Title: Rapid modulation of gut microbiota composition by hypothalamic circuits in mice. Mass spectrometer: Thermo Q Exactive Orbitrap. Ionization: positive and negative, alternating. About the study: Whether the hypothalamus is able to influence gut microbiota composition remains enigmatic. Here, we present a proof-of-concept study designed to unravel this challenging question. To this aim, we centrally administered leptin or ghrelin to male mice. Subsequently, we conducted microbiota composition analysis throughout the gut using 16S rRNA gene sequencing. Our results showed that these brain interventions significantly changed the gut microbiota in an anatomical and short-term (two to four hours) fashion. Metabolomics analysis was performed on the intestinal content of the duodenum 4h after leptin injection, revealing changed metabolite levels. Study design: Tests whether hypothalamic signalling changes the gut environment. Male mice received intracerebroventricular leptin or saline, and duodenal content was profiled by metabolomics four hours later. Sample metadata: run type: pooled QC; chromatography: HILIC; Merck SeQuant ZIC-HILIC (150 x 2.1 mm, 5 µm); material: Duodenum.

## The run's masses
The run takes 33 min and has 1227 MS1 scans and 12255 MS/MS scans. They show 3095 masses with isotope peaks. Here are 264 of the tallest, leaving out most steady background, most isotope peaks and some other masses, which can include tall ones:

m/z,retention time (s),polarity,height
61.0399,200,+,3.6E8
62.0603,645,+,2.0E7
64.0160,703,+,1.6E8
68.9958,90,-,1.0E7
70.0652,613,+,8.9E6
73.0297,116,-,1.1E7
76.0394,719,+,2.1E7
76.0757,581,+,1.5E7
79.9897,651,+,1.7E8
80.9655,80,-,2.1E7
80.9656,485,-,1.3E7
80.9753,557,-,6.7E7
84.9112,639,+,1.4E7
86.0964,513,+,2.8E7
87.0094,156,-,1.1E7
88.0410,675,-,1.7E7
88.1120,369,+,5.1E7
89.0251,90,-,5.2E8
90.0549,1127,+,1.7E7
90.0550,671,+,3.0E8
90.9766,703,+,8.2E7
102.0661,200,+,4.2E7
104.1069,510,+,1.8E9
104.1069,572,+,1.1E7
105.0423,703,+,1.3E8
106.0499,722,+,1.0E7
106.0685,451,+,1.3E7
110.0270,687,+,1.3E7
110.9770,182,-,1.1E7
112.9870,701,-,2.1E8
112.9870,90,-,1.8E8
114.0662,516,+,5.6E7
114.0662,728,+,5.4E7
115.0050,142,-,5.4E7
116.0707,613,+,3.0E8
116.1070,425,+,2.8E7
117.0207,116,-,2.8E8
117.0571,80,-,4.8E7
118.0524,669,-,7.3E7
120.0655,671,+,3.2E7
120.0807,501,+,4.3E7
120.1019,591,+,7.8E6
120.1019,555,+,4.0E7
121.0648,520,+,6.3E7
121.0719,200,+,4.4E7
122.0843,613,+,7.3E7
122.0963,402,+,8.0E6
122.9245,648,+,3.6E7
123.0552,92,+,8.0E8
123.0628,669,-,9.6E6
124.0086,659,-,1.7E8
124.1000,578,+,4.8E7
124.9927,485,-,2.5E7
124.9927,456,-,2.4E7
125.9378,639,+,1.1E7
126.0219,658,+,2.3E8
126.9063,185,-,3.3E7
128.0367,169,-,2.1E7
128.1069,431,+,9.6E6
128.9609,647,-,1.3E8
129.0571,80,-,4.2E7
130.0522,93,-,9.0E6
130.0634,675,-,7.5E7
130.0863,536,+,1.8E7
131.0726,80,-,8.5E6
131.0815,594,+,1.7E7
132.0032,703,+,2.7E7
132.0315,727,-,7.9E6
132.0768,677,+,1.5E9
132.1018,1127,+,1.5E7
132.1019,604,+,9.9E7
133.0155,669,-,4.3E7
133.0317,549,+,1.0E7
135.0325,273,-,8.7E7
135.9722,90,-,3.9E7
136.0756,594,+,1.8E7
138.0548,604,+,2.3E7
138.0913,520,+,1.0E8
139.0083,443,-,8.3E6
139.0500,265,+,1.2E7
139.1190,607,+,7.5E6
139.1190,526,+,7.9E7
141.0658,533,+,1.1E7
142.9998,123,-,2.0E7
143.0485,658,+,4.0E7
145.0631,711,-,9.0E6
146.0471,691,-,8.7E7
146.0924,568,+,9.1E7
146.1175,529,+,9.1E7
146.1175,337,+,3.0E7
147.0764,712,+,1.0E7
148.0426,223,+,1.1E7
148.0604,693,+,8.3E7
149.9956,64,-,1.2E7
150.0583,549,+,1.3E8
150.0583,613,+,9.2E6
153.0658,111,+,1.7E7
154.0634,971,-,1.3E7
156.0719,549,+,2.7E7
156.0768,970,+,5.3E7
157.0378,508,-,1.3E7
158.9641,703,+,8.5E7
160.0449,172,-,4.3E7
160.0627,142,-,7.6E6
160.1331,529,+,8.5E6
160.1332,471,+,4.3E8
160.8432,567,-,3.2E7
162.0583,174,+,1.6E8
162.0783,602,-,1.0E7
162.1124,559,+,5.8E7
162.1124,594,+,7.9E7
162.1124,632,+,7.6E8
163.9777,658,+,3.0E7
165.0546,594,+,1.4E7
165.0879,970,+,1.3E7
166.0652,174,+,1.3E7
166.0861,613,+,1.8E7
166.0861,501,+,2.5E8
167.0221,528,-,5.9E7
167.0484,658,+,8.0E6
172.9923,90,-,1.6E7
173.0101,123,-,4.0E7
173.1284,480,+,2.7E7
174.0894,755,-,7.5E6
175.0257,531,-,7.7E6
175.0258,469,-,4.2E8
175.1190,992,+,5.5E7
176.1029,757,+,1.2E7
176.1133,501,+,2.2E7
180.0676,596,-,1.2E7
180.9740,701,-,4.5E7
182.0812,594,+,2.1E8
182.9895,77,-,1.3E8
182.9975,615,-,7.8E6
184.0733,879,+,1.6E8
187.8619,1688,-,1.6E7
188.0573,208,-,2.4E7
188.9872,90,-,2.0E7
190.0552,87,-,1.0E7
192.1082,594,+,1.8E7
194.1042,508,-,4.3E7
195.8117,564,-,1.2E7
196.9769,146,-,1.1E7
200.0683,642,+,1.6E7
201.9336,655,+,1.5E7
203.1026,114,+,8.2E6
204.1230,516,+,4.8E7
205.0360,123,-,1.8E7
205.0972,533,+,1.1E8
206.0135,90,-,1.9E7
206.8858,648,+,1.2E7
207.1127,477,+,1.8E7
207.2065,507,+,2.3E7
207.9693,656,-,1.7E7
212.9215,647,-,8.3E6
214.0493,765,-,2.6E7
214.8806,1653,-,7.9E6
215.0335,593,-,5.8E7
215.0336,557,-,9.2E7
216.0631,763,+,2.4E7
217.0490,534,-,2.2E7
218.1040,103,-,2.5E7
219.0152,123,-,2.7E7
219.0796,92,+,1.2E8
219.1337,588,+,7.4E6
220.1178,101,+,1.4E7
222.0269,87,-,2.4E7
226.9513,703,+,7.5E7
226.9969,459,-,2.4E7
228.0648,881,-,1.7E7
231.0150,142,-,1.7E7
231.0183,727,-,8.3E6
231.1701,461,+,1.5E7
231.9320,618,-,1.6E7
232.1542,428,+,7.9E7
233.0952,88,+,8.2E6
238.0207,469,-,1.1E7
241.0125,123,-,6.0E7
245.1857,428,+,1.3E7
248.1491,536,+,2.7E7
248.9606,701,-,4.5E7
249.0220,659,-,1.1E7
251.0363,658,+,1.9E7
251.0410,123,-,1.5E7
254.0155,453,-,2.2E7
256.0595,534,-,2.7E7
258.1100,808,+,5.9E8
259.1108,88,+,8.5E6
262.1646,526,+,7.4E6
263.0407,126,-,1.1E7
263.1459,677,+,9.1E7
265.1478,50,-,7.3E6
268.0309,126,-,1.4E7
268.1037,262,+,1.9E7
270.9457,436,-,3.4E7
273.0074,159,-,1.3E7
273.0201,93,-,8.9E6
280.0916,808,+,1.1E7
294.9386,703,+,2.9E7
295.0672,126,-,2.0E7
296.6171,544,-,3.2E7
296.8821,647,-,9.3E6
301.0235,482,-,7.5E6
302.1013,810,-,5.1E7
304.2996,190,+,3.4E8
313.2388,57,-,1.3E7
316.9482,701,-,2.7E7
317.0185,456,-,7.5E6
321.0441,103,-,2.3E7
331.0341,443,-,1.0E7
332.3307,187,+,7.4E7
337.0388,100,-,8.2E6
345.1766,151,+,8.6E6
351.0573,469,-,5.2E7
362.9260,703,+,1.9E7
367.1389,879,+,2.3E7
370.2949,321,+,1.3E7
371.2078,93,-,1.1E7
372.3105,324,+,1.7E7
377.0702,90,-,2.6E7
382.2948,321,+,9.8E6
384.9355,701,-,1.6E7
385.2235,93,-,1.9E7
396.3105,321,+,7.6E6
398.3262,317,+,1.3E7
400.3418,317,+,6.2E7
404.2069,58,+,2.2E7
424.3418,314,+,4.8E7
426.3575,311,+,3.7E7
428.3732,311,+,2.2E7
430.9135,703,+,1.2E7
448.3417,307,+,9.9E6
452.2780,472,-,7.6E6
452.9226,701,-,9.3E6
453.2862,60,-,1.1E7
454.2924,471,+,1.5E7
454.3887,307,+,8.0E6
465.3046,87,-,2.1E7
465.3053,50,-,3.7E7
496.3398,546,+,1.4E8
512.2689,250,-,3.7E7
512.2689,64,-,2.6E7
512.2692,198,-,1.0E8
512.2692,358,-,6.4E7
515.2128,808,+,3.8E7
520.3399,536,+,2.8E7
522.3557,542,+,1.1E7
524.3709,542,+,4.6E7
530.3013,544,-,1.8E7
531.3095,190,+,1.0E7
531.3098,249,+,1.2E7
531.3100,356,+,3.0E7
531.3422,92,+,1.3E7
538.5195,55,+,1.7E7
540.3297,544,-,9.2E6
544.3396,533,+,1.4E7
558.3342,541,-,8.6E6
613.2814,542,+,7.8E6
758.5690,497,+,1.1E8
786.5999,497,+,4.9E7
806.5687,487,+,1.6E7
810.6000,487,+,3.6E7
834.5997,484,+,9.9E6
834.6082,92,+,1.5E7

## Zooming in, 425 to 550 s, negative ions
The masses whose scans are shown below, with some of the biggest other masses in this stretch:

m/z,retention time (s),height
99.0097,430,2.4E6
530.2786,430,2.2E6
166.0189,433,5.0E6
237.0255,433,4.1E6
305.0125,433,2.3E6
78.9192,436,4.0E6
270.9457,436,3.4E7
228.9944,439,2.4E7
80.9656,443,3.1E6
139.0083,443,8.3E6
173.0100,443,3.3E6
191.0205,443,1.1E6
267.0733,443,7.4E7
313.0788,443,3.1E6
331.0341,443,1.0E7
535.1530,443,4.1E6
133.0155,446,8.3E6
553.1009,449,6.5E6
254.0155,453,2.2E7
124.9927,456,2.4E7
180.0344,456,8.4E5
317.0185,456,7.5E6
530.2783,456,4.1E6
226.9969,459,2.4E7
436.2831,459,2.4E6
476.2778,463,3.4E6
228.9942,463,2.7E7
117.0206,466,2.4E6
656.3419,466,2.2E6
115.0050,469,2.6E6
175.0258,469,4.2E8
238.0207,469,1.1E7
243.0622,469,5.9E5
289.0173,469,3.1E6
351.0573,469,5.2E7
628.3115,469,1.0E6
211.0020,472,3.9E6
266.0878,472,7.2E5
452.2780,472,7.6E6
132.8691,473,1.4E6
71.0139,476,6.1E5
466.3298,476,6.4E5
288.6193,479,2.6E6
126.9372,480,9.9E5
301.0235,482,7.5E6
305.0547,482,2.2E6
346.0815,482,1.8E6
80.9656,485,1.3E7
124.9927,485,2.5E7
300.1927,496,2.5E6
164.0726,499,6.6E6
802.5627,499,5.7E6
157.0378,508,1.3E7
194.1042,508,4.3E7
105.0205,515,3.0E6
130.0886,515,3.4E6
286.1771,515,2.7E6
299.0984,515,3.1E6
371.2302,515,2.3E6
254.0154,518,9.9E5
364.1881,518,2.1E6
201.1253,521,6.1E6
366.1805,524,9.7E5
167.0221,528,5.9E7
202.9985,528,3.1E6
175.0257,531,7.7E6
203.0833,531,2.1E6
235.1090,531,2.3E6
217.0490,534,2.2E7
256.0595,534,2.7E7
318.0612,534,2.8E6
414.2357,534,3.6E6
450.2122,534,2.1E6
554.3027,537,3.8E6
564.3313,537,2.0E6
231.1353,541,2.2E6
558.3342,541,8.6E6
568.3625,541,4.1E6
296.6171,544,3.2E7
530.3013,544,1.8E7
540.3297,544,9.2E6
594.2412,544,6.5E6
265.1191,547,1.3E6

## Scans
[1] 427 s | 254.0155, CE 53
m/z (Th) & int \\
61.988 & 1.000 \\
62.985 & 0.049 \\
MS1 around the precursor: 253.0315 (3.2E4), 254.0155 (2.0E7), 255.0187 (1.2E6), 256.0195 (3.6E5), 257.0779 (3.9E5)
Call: Candidate ion formulas, none certain: C7H12NO5S2- 0.12.

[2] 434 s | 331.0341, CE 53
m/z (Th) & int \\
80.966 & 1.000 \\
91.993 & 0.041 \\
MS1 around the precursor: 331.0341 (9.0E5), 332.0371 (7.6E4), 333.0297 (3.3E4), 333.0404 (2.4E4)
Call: Reads as inorganic or metal-containing ion. This scan alone may not settle the call.

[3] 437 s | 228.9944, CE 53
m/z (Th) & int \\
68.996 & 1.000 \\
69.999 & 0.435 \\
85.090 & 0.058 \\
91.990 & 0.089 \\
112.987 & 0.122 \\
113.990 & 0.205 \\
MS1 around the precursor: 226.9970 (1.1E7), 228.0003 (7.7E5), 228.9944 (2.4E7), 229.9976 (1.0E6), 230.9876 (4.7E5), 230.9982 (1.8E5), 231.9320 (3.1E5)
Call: The ion is C4H3F6O4-. Class: Organooxygen compounds. This scan alone may not settle the call.
Peak assignments: 68.996 CF3-

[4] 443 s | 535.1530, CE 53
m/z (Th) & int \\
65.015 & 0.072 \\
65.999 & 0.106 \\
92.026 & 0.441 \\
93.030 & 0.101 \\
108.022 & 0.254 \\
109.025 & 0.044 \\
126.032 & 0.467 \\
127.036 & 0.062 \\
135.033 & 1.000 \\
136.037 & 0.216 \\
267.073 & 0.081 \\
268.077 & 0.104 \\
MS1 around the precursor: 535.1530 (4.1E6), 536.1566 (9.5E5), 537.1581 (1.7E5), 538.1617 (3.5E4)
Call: Best ion formula, uncertain: C20H23N8O10-.
Peak assignments: 267.073 C10H11N4O5-; 135.033 C7H5NO2-•; 126.032 C6H6O3-•; 108.022 C6H4O2-•; 92.026 C4H2N3-; 65.999 C3NO-; 65.015 C3HN2-

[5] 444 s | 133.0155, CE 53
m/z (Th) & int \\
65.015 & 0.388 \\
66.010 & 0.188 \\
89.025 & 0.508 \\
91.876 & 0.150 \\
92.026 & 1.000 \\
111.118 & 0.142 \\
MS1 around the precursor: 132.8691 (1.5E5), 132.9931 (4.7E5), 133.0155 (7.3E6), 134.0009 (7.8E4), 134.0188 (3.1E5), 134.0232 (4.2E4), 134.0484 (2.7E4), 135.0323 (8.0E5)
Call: Best ion formula, uncertain: C5HN4O-. Much of the strong signal is not assigned to this ion.

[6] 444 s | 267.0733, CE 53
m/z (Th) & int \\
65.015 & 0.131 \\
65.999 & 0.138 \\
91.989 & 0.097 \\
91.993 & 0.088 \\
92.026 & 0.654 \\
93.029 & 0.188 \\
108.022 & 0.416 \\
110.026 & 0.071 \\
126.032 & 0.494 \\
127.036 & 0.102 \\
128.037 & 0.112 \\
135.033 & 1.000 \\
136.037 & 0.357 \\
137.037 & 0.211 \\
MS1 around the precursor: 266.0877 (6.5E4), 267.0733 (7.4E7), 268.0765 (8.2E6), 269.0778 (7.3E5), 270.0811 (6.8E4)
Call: [M-H]- of C10H12N4O5, probably Inosine, O=c1nc[nH]c2c1ncn2C1OC(CO)C(O)C1O. Class: Purine nucleosides.
Candidates for C10H12N4O5 [M-H]-, with the chance of each: Inosine, O=c1nc[nH]c2c1ncn2C1OC(CO)C(O)C1O, p=71%; 2-(hydroxymethyl)-5-(7H-purin-6-yloxy)oxolane-3,4-diol, OCC1OC(Oc2ncnc3nc[nH]c23)C(O)C1O, p=4%; none of these, p=25%
Peak assignments: 135.033 C7H5NO2-•; 126.032 C6H6O3-•; 108.022 C6H4O2-•; 92.026 C4H2N3-; 65.999 C3NO-; 65.015 C3HN2-

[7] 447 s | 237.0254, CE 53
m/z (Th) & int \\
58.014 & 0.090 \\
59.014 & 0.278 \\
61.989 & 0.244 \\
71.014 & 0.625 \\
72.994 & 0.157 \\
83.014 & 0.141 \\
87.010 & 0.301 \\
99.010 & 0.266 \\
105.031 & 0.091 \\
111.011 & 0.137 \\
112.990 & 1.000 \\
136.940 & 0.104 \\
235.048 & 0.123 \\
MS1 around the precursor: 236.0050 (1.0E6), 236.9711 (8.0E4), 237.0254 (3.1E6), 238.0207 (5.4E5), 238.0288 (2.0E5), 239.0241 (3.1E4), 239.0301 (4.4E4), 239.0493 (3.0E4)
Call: Best ion formula, uncertain: C7H9O9-. This ion alone may not settle the call.

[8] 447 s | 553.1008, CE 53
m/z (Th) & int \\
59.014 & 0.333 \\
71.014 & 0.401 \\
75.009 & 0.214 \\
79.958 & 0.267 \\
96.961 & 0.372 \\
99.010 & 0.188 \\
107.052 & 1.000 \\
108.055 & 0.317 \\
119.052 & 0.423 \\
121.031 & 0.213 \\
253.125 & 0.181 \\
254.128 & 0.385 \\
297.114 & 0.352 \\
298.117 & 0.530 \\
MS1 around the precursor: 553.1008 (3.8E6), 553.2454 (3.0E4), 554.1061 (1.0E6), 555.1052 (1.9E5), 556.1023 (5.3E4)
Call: Best ion formula, uncertain: C24H25O13S-.

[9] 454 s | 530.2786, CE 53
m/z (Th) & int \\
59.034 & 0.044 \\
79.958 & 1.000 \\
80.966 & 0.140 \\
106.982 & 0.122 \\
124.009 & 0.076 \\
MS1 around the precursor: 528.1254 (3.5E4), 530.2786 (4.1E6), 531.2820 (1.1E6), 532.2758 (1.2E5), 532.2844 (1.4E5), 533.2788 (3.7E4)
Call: C26H44NO8S-; most likely C26H45NO8S as [M-H]-. No structure assigned. Class: Steroids and steroid derivatives.
Peak assignments: 80.966 HO3S-

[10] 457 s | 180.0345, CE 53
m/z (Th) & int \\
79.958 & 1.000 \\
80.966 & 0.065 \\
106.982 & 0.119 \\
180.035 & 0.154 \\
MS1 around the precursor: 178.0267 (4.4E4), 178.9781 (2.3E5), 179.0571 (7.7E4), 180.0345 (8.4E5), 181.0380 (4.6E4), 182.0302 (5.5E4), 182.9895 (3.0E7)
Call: C5H10NO4S-; most likely C5H11NO4S as [M-H]-. No structure assigned.
Candidates for C5H11NO4S [M-H]-, with the chance of each: Acamprosate, CC(=O)NCCCS(=O)(=O)O, p=18%; 2-(propanoylamino)ethanesulfonic acid, CCC(=O)NCCS(=O)(=O)O, p=10%; 2-(2-oxopropylamino)ethanesulfonic acid, CC(=O)CNCCS(=O)(=O)O, p=5%; none of these, p=67%
Peak assignments: 180.035 precursor; 80.966 HO3S-

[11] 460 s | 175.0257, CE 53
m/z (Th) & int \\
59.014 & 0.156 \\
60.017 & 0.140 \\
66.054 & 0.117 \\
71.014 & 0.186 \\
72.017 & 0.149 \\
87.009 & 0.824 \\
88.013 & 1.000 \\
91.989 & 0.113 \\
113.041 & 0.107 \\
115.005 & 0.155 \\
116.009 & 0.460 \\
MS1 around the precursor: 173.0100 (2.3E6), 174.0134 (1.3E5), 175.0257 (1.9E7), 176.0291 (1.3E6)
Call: Best ion formula, uncertain: C6H7O6-. Much of the strong signal is not assigned to this ion.

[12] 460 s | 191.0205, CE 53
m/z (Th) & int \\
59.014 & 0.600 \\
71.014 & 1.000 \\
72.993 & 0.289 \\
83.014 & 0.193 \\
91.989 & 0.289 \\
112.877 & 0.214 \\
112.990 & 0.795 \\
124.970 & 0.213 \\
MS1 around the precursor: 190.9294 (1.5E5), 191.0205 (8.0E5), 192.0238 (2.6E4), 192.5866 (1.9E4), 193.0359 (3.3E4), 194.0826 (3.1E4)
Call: The ion is C6H7O7-.
Peak assignments: 83.014 C4H3O2-; 72.993 C2HO3-; 71.014 C3H3O2-; 59.014 C2H3O2-

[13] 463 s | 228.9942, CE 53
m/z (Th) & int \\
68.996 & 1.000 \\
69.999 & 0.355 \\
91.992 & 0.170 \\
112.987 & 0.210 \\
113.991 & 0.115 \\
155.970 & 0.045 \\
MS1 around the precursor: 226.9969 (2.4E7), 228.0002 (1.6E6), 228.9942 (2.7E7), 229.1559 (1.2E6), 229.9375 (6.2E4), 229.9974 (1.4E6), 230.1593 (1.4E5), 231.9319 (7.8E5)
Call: The ion is C4H3F6O4-. Class: Organooxygen compounds. This scan alone may not settle the call.
Peak assignments: 68.996 CF3-

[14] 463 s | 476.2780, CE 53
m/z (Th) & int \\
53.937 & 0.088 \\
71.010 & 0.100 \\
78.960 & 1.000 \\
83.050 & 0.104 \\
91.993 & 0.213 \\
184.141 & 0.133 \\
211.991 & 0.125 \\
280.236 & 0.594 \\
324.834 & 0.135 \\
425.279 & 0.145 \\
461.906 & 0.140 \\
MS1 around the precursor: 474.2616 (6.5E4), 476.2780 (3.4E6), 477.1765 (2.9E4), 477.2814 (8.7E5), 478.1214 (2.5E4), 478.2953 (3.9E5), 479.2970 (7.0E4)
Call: The ion is C23H43NO7P-. This scan alone may not settle the call.

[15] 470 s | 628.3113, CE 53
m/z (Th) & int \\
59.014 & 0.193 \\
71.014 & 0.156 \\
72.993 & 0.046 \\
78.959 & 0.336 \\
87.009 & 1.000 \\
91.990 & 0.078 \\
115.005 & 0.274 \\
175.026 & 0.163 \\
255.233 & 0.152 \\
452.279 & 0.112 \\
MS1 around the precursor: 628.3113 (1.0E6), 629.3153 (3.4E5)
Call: Mass differences fit C6H8O6 to 452.279. Fragments with one fitting formula: 71.014 C3H3O2-, 59.014 C2H3O2-.

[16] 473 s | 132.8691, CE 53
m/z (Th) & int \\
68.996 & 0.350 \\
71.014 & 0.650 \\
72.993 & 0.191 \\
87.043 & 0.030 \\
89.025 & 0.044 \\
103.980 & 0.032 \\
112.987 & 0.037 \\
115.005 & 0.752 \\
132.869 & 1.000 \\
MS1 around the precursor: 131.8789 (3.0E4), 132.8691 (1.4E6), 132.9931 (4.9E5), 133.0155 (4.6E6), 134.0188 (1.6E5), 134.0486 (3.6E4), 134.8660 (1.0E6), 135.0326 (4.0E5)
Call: Unassigned. The spectrum may be mixed.

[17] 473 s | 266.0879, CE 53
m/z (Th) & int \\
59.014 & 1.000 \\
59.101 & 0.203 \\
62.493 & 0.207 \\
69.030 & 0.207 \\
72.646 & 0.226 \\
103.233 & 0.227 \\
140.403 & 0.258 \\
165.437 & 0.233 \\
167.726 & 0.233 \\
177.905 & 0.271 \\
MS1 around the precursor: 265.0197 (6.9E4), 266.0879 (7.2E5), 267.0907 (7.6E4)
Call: The ion is C9H16NO8-. Much of the strong signal is not assigned to this ion.

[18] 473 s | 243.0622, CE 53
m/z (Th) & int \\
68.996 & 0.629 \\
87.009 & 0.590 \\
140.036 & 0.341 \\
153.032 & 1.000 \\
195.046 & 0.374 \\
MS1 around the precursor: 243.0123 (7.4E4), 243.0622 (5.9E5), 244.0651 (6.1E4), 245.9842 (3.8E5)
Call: The ion is C9H11N2O6-.

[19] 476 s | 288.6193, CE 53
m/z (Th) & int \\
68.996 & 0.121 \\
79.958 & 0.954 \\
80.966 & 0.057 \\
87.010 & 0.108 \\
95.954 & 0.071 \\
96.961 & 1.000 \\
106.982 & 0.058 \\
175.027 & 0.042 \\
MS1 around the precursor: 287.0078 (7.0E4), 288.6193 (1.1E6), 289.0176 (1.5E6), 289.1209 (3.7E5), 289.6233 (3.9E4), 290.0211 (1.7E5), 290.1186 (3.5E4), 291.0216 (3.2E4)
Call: Reads as multiply charged ion. This ion alone may not settle the call. The spectrum may be mixed.

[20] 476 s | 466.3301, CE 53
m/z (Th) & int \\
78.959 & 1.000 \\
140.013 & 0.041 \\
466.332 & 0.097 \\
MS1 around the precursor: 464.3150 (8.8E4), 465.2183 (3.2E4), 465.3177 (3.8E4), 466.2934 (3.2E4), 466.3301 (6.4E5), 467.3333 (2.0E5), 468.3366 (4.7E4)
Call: A weak lead: LPE O-18:0, C23H50NO6P, [M-H]-.
Peak assignments: 466.332 precursor; 78.959 O3P-

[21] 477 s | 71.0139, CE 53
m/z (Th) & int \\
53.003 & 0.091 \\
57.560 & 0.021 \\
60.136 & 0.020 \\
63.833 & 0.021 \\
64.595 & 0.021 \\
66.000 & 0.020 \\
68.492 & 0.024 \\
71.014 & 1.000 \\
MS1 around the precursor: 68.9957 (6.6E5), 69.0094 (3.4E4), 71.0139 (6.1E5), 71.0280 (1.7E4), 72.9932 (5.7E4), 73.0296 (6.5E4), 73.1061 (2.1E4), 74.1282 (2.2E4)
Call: Best ion formula, uncertain: C3H3O2-. This scan alone may not settle the call.

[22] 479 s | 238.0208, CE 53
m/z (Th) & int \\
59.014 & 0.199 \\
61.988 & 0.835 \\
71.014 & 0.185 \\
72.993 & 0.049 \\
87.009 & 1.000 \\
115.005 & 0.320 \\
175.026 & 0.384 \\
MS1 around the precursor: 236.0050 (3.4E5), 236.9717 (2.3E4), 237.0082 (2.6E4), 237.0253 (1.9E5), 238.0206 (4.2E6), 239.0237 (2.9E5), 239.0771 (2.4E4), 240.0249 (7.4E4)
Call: This mass peaks at the same time as that of scan 11, and together they fit one molecule, C6H8O6, as [M-H]- there and [M+NO3]- here. So this ion is probably C6H8NO9-.
Peak assignments: 87.009 C3H3O3-; 72.993 C2HO3-; 71.014 C3H3O2-; 59.014 C2H3O2-

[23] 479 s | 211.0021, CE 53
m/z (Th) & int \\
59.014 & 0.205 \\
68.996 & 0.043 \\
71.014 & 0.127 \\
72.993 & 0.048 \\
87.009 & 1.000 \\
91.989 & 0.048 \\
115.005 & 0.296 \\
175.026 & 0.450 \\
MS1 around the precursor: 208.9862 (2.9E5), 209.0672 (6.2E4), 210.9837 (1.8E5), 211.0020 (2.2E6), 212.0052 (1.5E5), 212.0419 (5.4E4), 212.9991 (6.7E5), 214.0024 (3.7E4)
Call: This mass peaks at the same time as that of scan 11, and together they fit one molecule, C6H8O6, as [M-H]- there and [M+Cl]- here. So this ion is probably C6H8ClO6-.
Candidates for C6H8O6 [M+Cl]-, with the chance of each: Ascorbic acid, O=C1OC(C(O)CO)C(O)=C1O, p=38%; none of these, p=62%
Peak assignments: 87.009 C3H3O3-; 72.993 C2HO3-; 71.014 C3H3O2-; 59.014 C2H3O2-

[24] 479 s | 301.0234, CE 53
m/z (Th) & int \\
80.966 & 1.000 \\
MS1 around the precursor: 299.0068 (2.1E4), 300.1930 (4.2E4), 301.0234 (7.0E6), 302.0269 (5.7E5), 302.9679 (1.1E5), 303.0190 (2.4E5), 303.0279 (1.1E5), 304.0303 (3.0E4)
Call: C8H13O10S-; most likely C8H14O10S as [M-H]-. No structure assigned.
Peak assignments: 80.966 HO3S-

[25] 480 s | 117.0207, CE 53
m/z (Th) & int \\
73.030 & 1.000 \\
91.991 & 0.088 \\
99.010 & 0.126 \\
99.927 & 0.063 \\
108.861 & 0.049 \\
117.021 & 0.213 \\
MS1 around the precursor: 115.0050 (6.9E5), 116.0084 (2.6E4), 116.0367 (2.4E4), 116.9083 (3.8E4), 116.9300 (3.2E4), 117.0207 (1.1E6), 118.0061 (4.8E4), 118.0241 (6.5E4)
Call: The ion is C5HN4-. This ion alone may not settle the call.

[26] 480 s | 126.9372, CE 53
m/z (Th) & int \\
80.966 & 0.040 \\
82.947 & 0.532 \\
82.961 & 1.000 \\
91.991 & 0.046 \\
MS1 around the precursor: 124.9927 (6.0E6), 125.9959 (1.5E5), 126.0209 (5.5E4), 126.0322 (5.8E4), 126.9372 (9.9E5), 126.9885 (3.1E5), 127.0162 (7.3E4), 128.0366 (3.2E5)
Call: Reads as inorganic or metal-containing ion.

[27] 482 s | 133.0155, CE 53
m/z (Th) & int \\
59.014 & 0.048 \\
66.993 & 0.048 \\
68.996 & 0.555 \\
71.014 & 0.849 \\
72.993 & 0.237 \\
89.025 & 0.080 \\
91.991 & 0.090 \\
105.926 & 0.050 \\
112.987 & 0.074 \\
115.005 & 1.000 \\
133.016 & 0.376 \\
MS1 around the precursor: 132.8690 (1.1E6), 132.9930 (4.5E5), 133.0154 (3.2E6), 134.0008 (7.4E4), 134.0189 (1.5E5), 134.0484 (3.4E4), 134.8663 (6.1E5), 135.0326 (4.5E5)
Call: Best ion formula, uncertain: C5HN4O-. This scan alone may not settle the call.

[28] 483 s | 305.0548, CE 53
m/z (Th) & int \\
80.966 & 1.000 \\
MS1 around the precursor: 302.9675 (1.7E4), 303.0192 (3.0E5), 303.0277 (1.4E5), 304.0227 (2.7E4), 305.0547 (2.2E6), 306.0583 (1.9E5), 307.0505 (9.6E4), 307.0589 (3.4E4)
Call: Candidate ion formulas, none certain: C8H17O10S- 0.39.

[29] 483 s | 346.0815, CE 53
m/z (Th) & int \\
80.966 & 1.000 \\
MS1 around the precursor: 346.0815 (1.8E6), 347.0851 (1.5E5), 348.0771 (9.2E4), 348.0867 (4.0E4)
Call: Candidate ion formulas, none certain: C10H20NO10S- 0.17.

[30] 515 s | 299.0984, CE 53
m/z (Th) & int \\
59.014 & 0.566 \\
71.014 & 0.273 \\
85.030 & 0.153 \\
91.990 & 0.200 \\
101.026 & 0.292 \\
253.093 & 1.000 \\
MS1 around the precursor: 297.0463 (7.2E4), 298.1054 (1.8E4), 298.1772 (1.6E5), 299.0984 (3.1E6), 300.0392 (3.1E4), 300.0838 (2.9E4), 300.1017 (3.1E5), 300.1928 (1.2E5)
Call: The ion is C10H19O10-.
Peak assignments: 253.093 C9H17O8-; 85.030 C4H5O2-; 71.014 C3H3O2-; 59.014 C2H3O2-

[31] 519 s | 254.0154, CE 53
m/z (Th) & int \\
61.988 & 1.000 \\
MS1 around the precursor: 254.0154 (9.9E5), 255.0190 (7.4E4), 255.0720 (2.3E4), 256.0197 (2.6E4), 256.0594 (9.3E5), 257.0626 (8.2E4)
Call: Candidate ion formulas, none certain: C7H12NO5S2- 0.16.

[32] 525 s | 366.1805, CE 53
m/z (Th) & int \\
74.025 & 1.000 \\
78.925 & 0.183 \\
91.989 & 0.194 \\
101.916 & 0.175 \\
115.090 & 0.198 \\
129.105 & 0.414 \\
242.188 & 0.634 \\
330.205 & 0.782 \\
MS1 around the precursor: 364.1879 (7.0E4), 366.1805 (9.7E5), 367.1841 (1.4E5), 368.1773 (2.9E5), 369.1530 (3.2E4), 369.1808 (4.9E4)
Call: C15H29ClN3O5-; most likely C15H29N3O5 as [M+Cl]-. No structure assigned.
Candidates for C15H29N3O5 [M+Cl]-, with the chance of each: Val-Leu-Thr, CC(C)CC(NC(=O)C(N)C(C)C)C(=O)NC(C(=O)O)C(C)O, p=11%; Val-Ile-Thr, CCC(C)C(NC(=O)C(N)C(C)C)C(=O)NC(C(=O)O)C(C)O, p=9%; none of these, p=80%
Peak assignments: 330.205 C15H28N3O5-; 242.188 C12H24N3O2-; 74.025 C2H4NO2-

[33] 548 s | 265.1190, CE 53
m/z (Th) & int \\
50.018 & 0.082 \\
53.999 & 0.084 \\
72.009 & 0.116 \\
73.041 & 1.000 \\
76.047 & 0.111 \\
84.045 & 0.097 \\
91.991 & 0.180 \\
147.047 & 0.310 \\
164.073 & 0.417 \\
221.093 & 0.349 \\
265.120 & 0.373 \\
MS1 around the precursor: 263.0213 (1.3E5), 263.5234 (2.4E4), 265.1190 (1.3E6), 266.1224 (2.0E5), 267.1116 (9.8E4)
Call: H-Thr-Phe-OH, CC(O)C(N)C(=O)NC(Cc1ccccc1)C(=O)O or a close isomer (C13H18N2O4, [M-H]-). Class: Carboxylic acids and derivatives.
Peak assignments: 265.120 precursor; 221.093 C11H13N2O3-; 164.073 C9H10NO2-; 84.045 C4H6NO-; 73.041 C2H5N2O-; 72.009 C2H2NO2-; 53.999 C2NO-

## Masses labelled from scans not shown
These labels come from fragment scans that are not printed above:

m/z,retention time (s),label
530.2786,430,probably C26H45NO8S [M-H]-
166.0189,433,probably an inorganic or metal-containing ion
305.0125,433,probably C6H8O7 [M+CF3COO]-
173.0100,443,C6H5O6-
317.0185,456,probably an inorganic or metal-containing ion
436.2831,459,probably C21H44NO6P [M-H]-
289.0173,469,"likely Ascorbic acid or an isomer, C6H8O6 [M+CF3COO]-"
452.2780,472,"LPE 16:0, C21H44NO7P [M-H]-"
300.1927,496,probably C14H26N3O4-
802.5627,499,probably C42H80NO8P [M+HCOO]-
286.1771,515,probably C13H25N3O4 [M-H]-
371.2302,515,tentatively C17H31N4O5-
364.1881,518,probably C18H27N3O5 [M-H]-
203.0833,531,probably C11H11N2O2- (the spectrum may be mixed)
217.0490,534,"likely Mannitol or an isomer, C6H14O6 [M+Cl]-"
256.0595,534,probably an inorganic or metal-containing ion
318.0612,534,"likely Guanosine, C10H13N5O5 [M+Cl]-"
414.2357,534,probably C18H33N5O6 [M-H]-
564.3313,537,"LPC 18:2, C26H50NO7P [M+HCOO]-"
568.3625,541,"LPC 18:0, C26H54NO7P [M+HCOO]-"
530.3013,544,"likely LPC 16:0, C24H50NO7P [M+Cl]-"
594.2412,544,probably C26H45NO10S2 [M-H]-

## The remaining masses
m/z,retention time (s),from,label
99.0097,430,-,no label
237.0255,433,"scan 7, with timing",probably [M+HCOO]- of the molecule that gives 305.0125 (C6H8O7)
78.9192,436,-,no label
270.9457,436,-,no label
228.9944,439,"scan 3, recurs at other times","probably C4H3F6O4- (perhaps background, or a peak's tail)"
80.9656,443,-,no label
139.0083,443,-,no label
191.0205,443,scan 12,C6H7O7-
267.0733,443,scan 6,"likely Inosine, C10H12N4O5 [M-H]-"
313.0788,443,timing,probably [M+HCOO]- of the molecule that gives 267.0733 (likely Inosine)
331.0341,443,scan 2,probably an inorganic or metal-containing ion
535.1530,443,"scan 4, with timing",probably [2M-H]- of the molecule that gives 267.0733 (likely Inosine)
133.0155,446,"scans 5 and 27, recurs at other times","tentatively C5HN4O- (the spectrum may be mixed) (perhaps background, or a peak's tail)"
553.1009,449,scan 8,tentatively C24H25O13S-
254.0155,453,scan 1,no label
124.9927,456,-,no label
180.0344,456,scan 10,probably C5H11NO4S [M-H]-
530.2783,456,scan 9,probably C26H45NO8S [M-H]-
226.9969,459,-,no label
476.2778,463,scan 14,probably C23H43NO7P-
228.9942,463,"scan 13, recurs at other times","probably C4H3F6O4- (perhaps background, or a peak's tail)"
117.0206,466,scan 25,probably C5HN4-
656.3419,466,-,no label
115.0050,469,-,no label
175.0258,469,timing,probably [M-H]- of the molecule that gives 211.0020 (tentatively C6H8O6)
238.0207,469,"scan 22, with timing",probably [M+NO3]- of the molecule that gives 289.0173 (likely Ascorbic acid or an isomer)
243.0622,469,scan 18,probably C9H11N2O6-
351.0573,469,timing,probably [2M-H]- of the molecule that gives 289.0173 (likely Ascorbic acid or an isomer)
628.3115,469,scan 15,no label
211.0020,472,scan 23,"tentatively C6H8ClO6-, which with 175.0258 fits [M+Cl]- of C6H8O6"
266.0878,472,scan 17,probably C9H16NO8- (the spectrum may be mixed)
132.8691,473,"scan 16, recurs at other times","no label (perhaps background, or a peak's tail)"
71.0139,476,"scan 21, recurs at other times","tentatively C3H3O2- (perhaps background, or a peak's tail)"
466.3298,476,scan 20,"tentatively LPE O-18:0, C23H50NO6P [M-H]-"
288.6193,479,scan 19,probably a multiply charged ion
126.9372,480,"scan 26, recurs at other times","probably an inorganic or metal-containing ion (perhaps background, or a peak's tail)"
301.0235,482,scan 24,probably C8H14O10S [M-H]-
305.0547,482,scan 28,no label
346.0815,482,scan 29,no label
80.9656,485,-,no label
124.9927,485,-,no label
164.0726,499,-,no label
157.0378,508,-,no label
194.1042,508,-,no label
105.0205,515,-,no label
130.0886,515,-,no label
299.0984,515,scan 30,C10H19O10-
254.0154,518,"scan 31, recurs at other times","no label (perhaps background, or a peak's tail)"
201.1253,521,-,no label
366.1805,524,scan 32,probably C15H29N3O5 [M+Cl]-
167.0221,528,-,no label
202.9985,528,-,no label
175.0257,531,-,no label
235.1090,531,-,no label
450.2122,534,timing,probably [M+Cl]- of the molecule that gives 414.2357 (C18H33N5O6)
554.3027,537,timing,probably [M+Cl]- of the molecule that gives 564.3313 (LPC 18:2)
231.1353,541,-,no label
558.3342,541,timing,probably [M+Cl]- of the molecule that gives 568.3625 (LPC 18:0)
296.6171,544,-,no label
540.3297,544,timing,probably [M+HCOO]- of the molecule that gives 530.3013 (likely LPC 16:0)
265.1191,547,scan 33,"H-Thr-Phe-OH or an isomer, C13H18N2O4 [M-H]-"

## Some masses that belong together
- At 433 s, 2 masses probably come from one molecule, C6H8O7: 305.0125 [M+CF3COO]- and 237.0255 [M+HCOO]-.
- At 443 s, 3 masses probably come from one molecule, likely Inosine (C10H12N4O5): 267.0733 [M-H]-, 313.0788 [M+HCOO]- and 535.1530 [2M-H]-.
- At 469 s, 3 masses probably come from one molecule, likely Ascorbic acid or an isomer (C6H8O6): 289.0173 [M+CF3COO]-, 238.0207 [M+NO3]- and 351.0573 [2M-H]-.
- At 472 s, 2 masses probably come from one molecule, C6H8O6: 211.0020 [M+Cl]- and 175.0258 [M-H]-.
- At 534 s, 2 masses probably come from one molecule, C18H33N5O6: 414.2357 [M-H]- and 450.2122 [M+Cl]-.
- At 537 s, 2 masses probably come from one molecule, LPC 18:2 (C26H50NO7P): 564.3313 [M+HCOO]- and 554.3027 [M+Cl]-.
- At 541 s, 2 masses probably come from one molecule, LPC 18:0 (C26H54NO7P): 568.3625 [M+HCOO]- and 558.3342 [M+Cl]-.
- At 544 s, 2 masses probably come from one molecule, likely LPC 16:0 (C24H50NO7P): 530.3013 [M+Cl]- and 540.3297 [M+HCOO]-.